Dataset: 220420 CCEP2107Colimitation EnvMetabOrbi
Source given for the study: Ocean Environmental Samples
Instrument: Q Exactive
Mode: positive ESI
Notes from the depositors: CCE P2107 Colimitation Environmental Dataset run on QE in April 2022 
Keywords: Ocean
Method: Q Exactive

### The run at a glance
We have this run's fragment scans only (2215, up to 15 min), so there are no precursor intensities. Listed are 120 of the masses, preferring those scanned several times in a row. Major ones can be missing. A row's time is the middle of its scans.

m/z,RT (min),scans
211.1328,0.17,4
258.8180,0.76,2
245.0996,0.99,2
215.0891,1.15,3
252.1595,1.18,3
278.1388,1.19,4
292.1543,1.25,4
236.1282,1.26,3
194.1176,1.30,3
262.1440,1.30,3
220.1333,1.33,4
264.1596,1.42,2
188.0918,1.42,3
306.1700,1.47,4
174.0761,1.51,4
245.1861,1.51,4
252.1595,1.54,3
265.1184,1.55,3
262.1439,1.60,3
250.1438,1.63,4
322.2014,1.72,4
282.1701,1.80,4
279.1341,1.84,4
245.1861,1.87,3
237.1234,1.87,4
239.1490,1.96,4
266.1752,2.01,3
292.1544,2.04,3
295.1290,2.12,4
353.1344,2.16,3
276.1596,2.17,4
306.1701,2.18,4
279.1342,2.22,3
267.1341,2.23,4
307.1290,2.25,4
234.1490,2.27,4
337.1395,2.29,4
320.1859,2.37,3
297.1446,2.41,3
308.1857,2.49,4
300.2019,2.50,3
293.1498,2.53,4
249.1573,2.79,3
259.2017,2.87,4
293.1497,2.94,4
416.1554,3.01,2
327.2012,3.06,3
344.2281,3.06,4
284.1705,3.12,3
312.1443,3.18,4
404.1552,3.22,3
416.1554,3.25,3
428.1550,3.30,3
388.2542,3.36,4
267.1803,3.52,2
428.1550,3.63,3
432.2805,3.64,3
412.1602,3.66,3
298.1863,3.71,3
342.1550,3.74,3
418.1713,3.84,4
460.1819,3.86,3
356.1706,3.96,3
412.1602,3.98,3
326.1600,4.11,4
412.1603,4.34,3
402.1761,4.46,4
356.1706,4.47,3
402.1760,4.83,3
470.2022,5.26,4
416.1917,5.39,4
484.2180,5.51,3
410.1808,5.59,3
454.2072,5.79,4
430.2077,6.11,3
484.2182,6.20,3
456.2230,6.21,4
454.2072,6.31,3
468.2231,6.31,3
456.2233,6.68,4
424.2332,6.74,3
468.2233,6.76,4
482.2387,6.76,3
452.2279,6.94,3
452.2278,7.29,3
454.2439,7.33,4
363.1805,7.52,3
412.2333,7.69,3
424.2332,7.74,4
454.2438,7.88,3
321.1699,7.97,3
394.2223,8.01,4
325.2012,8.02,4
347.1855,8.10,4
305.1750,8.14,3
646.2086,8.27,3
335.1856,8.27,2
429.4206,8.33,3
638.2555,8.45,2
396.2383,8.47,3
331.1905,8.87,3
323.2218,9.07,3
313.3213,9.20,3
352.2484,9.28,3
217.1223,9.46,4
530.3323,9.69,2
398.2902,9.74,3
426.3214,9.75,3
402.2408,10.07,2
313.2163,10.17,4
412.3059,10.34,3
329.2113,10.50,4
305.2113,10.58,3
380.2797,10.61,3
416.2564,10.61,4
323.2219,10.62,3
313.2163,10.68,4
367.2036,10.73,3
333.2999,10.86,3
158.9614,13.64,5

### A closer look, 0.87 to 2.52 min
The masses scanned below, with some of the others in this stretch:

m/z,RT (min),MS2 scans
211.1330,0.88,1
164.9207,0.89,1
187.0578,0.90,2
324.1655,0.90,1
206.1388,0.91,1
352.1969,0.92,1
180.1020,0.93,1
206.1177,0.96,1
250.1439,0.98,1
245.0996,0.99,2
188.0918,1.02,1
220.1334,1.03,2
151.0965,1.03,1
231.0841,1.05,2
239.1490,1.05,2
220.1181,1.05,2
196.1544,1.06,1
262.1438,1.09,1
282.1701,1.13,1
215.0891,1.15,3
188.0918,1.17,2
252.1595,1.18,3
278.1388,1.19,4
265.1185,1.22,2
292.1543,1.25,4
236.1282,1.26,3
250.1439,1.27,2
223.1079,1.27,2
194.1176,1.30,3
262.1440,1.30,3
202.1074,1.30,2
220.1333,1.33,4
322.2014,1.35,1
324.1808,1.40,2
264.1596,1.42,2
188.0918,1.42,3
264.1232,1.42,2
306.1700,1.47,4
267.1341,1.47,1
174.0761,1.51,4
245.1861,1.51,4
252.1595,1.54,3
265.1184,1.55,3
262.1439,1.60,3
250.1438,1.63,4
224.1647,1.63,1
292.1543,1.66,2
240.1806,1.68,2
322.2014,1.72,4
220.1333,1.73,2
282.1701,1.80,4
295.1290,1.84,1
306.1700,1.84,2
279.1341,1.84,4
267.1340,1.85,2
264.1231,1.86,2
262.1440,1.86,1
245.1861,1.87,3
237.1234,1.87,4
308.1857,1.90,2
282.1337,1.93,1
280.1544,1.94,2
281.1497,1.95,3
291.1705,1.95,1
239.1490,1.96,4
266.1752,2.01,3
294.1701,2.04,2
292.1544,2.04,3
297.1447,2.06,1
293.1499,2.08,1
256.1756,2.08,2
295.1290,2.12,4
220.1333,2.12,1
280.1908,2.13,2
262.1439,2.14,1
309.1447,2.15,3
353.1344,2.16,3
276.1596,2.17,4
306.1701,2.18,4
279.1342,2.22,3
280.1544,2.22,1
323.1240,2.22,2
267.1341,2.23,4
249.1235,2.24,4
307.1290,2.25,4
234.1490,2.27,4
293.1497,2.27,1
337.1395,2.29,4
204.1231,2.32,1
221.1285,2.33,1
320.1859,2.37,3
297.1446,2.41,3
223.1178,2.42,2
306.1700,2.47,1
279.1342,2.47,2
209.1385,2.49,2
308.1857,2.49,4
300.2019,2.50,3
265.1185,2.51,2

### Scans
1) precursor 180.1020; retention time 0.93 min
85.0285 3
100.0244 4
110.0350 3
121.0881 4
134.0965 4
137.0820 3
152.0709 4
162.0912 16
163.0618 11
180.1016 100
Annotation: Ion C10H14NO2+, likely [M+H]+ of C10H13NO2; structure open.
Possible structures for C10H13NO2 [M+H]+ (probability): fusaric acid, CCCCc1ccc(C(=O)O)nc1, p=11%; CC(O)=C1CC(=O)C2=C1CCCN2, p=7%; 2-ethyl-7-hydroxy-6,7-dihydro-5H-indolizin-3-one, CCC1=CC2=CC(O)CCN2C1=O, p=4%; not listed, p=78%
Fragment ions: 85.0285 C4H5O2+; 121.0881 C8H11N+•; 134.0965 C9H12N+; 152.0709 C8H10NO2+; 162.0912 C10H12NO+; 180.1016 C10H14NO2+ precursor

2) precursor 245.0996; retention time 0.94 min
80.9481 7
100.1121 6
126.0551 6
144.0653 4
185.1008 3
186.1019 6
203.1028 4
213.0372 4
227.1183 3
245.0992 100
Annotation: Best ion formula, uncertain: C9H18NaO6+. This spectrum alone may not be enough to confirm it.

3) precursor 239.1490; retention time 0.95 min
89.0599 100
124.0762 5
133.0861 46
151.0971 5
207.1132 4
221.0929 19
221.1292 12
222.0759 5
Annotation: Formula candidates: C10H23O6+, score 0.55. Top candidate: [M+H]+ of C10H22O6. Under C10H23O6+: fragments: 151.0971 C6H15O4+, 133.0861 C6H13O3+, 89.0599 C4H9O2+.

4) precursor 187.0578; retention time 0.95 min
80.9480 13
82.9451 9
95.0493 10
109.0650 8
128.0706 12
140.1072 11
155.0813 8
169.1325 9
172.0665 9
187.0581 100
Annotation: Unassigned.

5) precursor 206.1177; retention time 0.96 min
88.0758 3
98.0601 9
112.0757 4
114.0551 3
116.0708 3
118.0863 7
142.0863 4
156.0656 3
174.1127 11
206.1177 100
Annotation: Ion formula C12H16NO2+; adduct and structure open.
Fragment ions: 88.0758 C4H10NO+; 98.0601 C5H8NO+; 112.0757 C6H10NO+; 114.0551 C5H8NO2+; 116.0708 C5H10NO2+; 118.0863 C5H12NO2+; 142.0863 C7H12NO2+; 206.1177 C12H16NO2+ precursor

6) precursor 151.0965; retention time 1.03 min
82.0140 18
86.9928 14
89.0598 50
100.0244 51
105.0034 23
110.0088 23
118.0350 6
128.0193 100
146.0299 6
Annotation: Ion formula C6H15O4+; adduct and structure open. Much of the strong signal is not assigned to this ion.

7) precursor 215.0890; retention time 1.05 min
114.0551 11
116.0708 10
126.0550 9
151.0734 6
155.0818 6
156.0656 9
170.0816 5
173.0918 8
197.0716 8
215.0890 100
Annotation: Losses from the precursor: CH2O2 + H2O to 151.0734. Fragments with one fitting formula: 173.0918 C7H13N2O3+, 170.0816 C8H12NO3+, 156.0656 C7H10NO3+, 155.0818 C7H11N2O2+.

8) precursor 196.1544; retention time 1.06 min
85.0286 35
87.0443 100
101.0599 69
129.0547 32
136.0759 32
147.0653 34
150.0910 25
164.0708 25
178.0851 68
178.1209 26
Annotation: Best ion formula, uncertain: C8H22NO4+.

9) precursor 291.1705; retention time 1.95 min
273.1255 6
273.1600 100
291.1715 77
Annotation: Tentatively Procaterol, CCC(NC(C)C)C(O)c1ccc(O)c2nc(O)ccc12 or a related isomer (C16H22N2O3, [M+H]+).
Possible structures for C16H22N2O3 [M+H]+ (probability): Procaterol, CCC(NC(C)C)C(O)c1ccc(O)c2nc(O)ccc12, p=39%; CC1CC23NC4CCN2C(=O)CCC32C(CC(=O)C42)C1O (in silico), p=3%; not listed, p=58%
Fragment ions: 273.1600 C16H21N2O2+; 291.1715 C16H23N2O3+ precursor

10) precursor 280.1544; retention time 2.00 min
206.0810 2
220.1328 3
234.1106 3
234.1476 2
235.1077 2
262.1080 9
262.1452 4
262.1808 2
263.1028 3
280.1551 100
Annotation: Best ion formula, uncertain: C15H22NO4+.

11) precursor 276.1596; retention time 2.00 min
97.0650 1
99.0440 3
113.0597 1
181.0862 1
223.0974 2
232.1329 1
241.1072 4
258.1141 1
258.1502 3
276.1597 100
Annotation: Ion formula C16H22NO3+; adduct and structure open.
Possible structures for C16H21NO3 [M+H]+ (probability): O=C1CC2=C(CCCN3CCC4=CCC(O)CC423)CO1, p=5%; Annotinine, CC1CC23C4CCCN2CC2OC2C13C1CC4OC1=O, p=3%; Annotine, CC12CC34C5CCCN3CC=CC4(O)C1CC5OC2=O, p=3%; not listed, p=89%
Fragment ions: 97.0650 C6H9O+; 99.0440 C5H7O2+; 113.0597 C6H9O2+; 181.0862 C10H13O3+; 232.1329 C14H18NO2+; 276.1597 C16H22NO3+ precursor

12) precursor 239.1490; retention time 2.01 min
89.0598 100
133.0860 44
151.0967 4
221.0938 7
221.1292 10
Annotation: [M+H]+ of C10H22O6, probably pentaethylene glycol, OCCOCCOCCOCCOCCO.
Possible structures for C10H22O6 [M+H]+ (probability): pentaethylene glycol, OCCOCCOCCOCCOCCO, p=78%; not listed, p=22%
Fragment ions: 89.0598 C4H9O2+ (*CCOCCO); 133.0860 C6H13O3+ (*CCOCCOCCO); 151.0967 C6H15O4+ (*OCCOCCOCCO)

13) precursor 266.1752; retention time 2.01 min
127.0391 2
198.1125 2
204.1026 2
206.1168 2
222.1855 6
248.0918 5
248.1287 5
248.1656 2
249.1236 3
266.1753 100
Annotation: Ion formula C15H24NO3+; adduct and structure open. This scan alone may not settle the call.

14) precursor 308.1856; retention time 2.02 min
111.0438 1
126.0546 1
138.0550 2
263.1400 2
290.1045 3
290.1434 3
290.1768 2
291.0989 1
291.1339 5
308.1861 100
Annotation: Best ion formula, uncertain: C17H26NO4+.

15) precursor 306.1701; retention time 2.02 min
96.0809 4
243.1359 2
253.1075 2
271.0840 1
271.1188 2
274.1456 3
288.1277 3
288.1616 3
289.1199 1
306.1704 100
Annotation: Ion C17H24NO4+, likely [M+H]+ of C17H23NO4; structure open.

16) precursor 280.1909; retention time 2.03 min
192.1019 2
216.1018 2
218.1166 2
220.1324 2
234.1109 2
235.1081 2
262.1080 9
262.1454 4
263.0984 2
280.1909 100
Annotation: Ion formula C16H26NO3+; adduct and structure open. This ion alone may not settle the call.

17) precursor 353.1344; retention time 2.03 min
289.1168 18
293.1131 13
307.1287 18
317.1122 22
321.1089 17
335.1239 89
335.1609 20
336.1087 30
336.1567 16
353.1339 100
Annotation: Ion formula C16H21N2O7+; adduct and structure open. This scan alone may not settle the call.
Fragment ions: 289.1168 C12H19NO7+•; 293.1131 C14H17N2O5+; 307.1287 C15H19N2O5+; 321.1089 C15H17N2O6+; 335.1239 C16H19N2O6+; 336.1087 C16H18NO7+; 353.1339 C16H21N2O7+ precursor

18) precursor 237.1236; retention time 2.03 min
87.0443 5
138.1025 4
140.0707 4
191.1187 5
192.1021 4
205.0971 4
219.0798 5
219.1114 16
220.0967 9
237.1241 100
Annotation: Ion formula C12H17N2O3+; adduct and structure open.
Fragment ions: 87.0443 C4H7O2+; 140.0707 C7H10NO2+; 191.1187 C11H15N2O+; 192.1021 C11H14NO2+; 205.0971 C11H13N2O2+; 220.0967 C12H14NO3+; 237.1241 C12H17N2O3+ precursor

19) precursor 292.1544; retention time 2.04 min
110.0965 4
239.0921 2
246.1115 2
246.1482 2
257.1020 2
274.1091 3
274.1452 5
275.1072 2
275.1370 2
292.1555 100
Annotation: Ion C16H22NO4+, likely [M+H]+ of C16H21NO4; structure open.
Fragment ions: 110.0965 C7H12N+; 246.1482 C15H20NO2+; 292.1555 C16H22NO4+ precursor

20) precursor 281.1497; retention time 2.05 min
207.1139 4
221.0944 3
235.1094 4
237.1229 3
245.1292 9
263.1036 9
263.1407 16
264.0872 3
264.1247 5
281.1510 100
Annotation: Ion formula C14H21N2O4+; adduct and structure open.

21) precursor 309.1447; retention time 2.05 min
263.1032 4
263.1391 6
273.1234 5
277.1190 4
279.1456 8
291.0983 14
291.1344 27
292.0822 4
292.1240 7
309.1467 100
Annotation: Losses from the precursor: H2O to 291.1344, 2 H2O to 273.1234, CH2O2 to 263.1391, C2H6O to 263.1032.

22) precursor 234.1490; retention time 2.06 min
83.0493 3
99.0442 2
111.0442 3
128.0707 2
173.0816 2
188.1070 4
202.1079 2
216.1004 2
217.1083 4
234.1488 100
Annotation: Ion formula C14H20NO2+; adduct and structure open.
Fragment ions: 83.0493 C5H7O+; 99.0442 C5H7O2+; 111.0442 C6H7O2+; 128.0707 C6H10NO2+; 188.1070 C12H14NO+; 234.1488 C14H20NO2+ precursor

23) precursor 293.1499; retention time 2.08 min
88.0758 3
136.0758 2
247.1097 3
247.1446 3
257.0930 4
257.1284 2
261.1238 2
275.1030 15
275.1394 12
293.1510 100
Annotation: Ion formula C15H21N2O4+; adduct and structure open.
Fragment ions: 88.0758 C4H10NO+; 136.0758 C8H10NO+; 247.1446 C14H19N2O2+; 257.1284 C15H17N2O2+; 261.1238 C14H17N2O3+; 275.1394 C15H19N2O3+; 293.1510 C15H21N2O4+ precursor

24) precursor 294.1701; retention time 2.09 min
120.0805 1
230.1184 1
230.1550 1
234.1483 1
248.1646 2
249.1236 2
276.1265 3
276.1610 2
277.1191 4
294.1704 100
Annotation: Best ion formula, uncertain: C16H24NO4+.
Fragment ions: 120.0805 C8H10N+; 230.1184 C14H16NO2+; 230.1550 C15H20NO+; 234.1483 C14H20NO2+; 248.1646 C15H22NO2+; 294.1704 C16H24NO4+ precursor

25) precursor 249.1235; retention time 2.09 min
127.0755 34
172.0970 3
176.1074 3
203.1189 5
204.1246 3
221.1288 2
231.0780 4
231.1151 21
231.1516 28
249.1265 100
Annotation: Losses from the precursor: CH2O2 to 203.1189. Fragments with one fitting formula: 127.0755 C7H11O2+.

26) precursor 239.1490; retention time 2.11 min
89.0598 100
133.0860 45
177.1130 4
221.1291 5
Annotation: [M+H]+ of C10H22O6, probably pentaethylene glycol, OCCOCCOCCOCCOCCO.
Possible structures for C10H22O6 [M+H]+ (probability): pentaethylene glycol, OCCOCCOCCOCCOCCO, p=89%; not listed, p=11%
Fragment ions: 89.0598 C4H9O2+ (*CCOCCO); 133.0860 C6H13O3+ (*CCOCCOCCO); 177.1130 C8H17O4+ (*CCOCCOCCOCCO)

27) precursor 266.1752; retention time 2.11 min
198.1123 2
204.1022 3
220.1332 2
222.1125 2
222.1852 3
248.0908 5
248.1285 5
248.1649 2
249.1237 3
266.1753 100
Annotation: Ion formula C15H24NO3+; adduct and structure open.

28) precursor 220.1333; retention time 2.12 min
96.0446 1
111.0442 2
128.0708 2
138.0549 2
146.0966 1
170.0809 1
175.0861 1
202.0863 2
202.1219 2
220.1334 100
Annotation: Best ion formula, uncertain: C13H18NO2+.
Fragment ions: 96.0446 C5H6NO+; 111.0442 C6H7O2+; 128.0708 C6H10NO2+; 138.0549 C7H8NO2+; 146.0966 C10H12N+; 202.1219 C13H16NO+; 220.1334 C13H18NO2+ precursor

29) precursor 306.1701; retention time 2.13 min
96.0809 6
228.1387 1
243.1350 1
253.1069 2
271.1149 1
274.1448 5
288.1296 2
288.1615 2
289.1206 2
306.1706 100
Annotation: Tentatively COC1CC=C2CCN3CCCC4(O)COC(=O)C=C4C23C1 or a related isomer (C17H23NO4, [M+H]+).
Possible structures for C17H23NO4 [M+H]+ (probability): COC1CC=C2CCN3CCCC4(O)COC(=O)C=C4C23C1, p=18%; not listed, p=82%
Fragment ions: 96.0809 C6H10N+; 228.1387 C15H18NO+; 274.1448 C16H20NO3+; 306.1706 C17H24NO4+ precursor

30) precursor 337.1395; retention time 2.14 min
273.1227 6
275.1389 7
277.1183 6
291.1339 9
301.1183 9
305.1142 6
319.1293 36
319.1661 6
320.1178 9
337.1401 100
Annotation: Ion C16H21N2O6+, likely [M+H]+ of C16H20N2O6; structure open.
Fragment ions: 273.1227 C15H17N2O3+; 275.1389 C15H19N2O3+; 277.1183 C14H17N2O4+; 291.1339 C15H19N2O4+; 301.1183 C16H17N2O4+; 305.1142 C15H17N2O5+; 319.1293 C16H19N2O5+; 337.1401 C16H21N2O6+ precursor

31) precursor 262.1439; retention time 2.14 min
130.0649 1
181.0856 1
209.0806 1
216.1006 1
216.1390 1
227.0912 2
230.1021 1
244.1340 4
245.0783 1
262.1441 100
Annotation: Best ion formula, uncertain: C15H20NO3+.
Fragment ions: 130.0649 C9H8N+; 181.0856 C10H13O3+; 216.1390 C14H18NO+; 244.1340 C15H18NO2+; 262.1441 C15H20NO3+ precursor

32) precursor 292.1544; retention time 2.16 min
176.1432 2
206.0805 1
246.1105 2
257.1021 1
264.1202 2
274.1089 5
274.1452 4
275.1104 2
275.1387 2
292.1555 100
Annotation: Best ion formula, uncertain: C16H22NO4+.

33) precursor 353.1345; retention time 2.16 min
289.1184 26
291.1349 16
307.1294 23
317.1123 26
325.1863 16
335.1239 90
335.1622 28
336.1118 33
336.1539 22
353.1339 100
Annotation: Best ion formula, uncertain: C16H21N2O7+.
Fragment ions: 289.1184 C15H17N2O4+; 291.1349 C15H19N2O4+; 307.1294 C15H19N2O5+; 335.1239 C16H19N2O6+; 353.1339 C16H21N2O7+ precursor

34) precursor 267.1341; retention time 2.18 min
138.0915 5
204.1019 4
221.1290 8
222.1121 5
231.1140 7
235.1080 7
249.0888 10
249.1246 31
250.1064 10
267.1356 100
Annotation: Ion formula C13H19N2O4+; adduct and structure open.

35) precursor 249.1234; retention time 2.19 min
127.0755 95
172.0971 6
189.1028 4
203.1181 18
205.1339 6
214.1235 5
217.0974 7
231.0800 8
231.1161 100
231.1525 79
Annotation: Losses from the precursor: CH2O2 to 203.1181. Fragments with one fitting formula: 127.0755 C7H11O2+.

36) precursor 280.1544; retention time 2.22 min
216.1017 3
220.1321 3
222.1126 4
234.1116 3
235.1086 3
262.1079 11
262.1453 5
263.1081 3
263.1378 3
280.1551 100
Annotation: Best ion formula, uncertain: C15H22NO4+.
Fragment ions: 216.1017 C13H14NO2+; 222.1126 C12H16NO3+; 280.1551 C15H22NO4+ precursor

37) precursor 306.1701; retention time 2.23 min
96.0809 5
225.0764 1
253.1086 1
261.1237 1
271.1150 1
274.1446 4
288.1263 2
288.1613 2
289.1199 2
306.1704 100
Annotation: Ion C17H24NO4+, likely [M+H]+ of C17H23NO4; structure open.
Possible structures for C17H23NO4 [M+H]+ (probability): COC1CC=C2CCN3CCCC4(O)COC(=O)C=C4C23C1, p=18%; not listed, p=82%
Fragment ions: 96.0809 C6H10N+; 274.1446 C16H20NO3+; 306.1704 C17H24NO4+ precursor

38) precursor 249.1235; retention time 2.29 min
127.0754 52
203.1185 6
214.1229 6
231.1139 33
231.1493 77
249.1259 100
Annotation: Losses from the precursor: H2O to 231.1139. Fragments with one fitting formula: 127.0754 C7H11O2+.

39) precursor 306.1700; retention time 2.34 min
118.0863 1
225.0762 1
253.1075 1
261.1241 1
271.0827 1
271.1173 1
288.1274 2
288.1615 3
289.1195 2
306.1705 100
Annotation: Best ion formula, uncertain: C17H24NO4+.
Fragment ions: 118.0863 C5H12NO2+; 306.1705 C17H24NO4+ precursor

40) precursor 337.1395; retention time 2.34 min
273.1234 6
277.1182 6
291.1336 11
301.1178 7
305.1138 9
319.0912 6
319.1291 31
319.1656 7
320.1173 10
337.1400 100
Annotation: Ion C16H21N2O6+, likely [M+H]+ of C16H20N2O6; structure open.
Fragment ions: 273.1234 C15H17N2O3+; 277.1182 C14H17N2O4+; 291.1336 C15H19N2O4+; 301.1178 C16H17N2O4+; 305.1138 C15H17N2O5+; 319.1291 C16H19N2O5+; 337.1400 C16H21N2O6+ precursor

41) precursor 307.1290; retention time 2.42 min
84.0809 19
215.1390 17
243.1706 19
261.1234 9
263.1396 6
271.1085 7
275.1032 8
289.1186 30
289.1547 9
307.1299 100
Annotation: Best ion formula, uncertain: C15H19N2O5+.
Fragment ions: 84.0809 C5H10N+; 261.1234 C14H17N2O3+; 263.1396 C14H19N2O3+; 271.1085 C15H15N2O3+; 275.1032 C14H15N2O4+; 289.1186 C15H17N2O4+; 307.1299 C15H19N2O5+ precursor

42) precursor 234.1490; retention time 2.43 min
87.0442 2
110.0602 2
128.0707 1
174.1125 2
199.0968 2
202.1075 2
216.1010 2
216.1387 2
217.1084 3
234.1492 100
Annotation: Best ion formula, uncertain: C14H20NO2+.
Fragment ions: 87.0442 C4H7O2+; 110.0602 C6H8NO+; 128.0707 C6H10NO2+; 216.1387 C14H18NO+; 234.1492 C14H20NO2+ precursor

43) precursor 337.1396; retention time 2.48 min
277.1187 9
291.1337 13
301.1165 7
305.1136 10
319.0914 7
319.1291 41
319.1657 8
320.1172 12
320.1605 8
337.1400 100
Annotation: Ion C16H21N2O6+, likely [M+H]+ of C16H20N2O6; structure open.
Fragment ions: 277.1187 C14H17N2O4+; 291.1337 C15H19N2O4+; 305.1136 C15H17N2O5+; 319.1291 C16H19N2O5+; 337.1400 C16H21N2O6+ precursor

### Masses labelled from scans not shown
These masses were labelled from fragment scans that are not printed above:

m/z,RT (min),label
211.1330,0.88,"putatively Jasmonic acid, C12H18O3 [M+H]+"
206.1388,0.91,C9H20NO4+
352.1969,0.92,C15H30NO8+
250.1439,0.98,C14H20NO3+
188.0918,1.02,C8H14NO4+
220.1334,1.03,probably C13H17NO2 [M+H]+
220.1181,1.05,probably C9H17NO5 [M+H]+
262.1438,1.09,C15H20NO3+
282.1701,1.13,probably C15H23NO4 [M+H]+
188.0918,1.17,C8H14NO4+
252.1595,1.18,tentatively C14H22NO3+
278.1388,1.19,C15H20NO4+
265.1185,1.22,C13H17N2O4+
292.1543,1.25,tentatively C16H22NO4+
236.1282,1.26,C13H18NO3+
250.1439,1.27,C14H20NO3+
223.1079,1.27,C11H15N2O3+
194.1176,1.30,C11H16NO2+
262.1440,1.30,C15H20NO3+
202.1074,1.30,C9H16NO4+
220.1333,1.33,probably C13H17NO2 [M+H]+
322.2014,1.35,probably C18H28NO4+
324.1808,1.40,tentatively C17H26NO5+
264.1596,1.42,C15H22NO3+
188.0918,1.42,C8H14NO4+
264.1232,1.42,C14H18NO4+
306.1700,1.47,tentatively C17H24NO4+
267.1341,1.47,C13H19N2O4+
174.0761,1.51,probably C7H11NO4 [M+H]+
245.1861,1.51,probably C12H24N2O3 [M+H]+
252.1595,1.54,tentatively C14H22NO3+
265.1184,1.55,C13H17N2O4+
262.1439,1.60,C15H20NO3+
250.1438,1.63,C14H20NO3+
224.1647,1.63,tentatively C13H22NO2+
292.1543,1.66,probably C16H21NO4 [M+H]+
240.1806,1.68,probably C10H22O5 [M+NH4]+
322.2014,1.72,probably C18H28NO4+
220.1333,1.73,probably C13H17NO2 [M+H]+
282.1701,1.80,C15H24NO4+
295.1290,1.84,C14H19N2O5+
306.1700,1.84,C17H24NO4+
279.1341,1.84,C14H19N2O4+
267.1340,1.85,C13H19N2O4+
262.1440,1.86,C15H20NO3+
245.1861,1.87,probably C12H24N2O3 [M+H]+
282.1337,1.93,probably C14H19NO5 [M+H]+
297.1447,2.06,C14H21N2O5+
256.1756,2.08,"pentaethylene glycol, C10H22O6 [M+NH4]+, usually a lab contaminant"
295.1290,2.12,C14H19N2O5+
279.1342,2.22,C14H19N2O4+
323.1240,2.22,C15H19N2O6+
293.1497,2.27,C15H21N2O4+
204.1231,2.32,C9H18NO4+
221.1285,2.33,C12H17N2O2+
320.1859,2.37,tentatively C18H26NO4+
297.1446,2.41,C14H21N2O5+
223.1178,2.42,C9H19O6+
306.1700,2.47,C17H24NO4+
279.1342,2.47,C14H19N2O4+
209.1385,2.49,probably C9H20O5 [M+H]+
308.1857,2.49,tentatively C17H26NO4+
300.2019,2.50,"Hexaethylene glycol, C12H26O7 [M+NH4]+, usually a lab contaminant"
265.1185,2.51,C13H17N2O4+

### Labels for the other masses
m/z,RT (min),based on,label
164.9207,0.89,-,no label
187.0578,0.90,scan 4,no label
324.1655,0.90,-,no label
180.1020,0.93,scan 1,probably C10H13NO2 [M+H]+
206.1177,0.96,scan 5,C12H16NO2+
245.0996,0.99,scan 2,tentatively C9H18NaO6+
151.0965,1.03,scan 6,probably C6H15O4+ (the spectrum may be mixed)
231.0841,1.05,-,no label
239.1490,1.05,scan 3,no label
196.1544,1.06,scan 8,tentatively C8H22NO4+
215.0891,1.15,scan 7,no label
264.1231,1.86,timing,probably [M+H-H2O]+ of the molecule that gives 282.1337 (C14H19NO5)
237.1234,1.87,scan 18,C12H17N2O3+
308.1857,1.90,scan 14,tentatively C17H26NO4+
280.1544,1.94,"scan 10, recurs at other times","tentatively C15H22NO4+ (perhaps background, or a peak's tail)"
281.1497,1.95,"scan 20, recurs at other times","probably C14H21N2O4+ (perhaps background, or a peak's tail)"
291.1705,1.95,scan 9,"tentatively Procaterol or an isomer, C16H22N2O3 [M+H]+"
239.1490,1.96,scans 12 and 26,"likely pentaethylene glycol, C10H22O6 [M+H]+, usually a lab contaminant"
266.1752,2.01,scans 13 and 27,probably C15H24NO3+
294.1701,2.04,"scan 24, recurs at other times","tentatively C16H24NO4+ (perhaps background, or a peak's tail)"
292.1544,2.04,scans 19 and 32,probably C16H21NO4 [M+H]+
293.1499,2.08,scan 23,C15H21N2O4+
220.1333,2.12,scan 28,tentatively C13H18NO2+
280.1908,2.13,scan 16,probably C16H26NO3+
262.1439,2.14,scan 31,tentatively C15H20NO3+
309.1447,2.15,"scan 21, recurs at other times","no label (perhaps background, or a peak's tail)"
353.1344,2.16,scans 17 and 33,probably C16H21N2O7+
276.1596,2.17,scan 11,C16H22NO3+
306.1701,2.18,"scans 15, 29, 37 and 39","tentatively COC1CC=C2CCN3CCCC4(O)COC(=O)C=C4C23C1 or an isomer, C17H23NO4 [M+H]+"
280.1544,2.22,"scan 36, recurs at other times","tentatively C15H22NO4+ (perhaps background, or a peak's tail)"
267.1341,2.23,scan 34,probably C13H19N2O4+
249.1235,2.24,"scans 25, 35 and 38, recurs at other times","no label (perhaps background, or a peak's tail)"
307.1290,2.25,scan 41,tentatively C15H19N2O5+
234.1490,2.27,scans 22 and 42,C14H20NO2+
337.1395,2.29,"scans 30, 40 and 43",probably C16H20N2O6 [M+H]+

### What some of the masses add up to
- At 1.93 min, 2 masses probably come from one molecule, C14H19NO5: 282.1337 [M+H]+ and 264.1231 [M+H-H2O]+.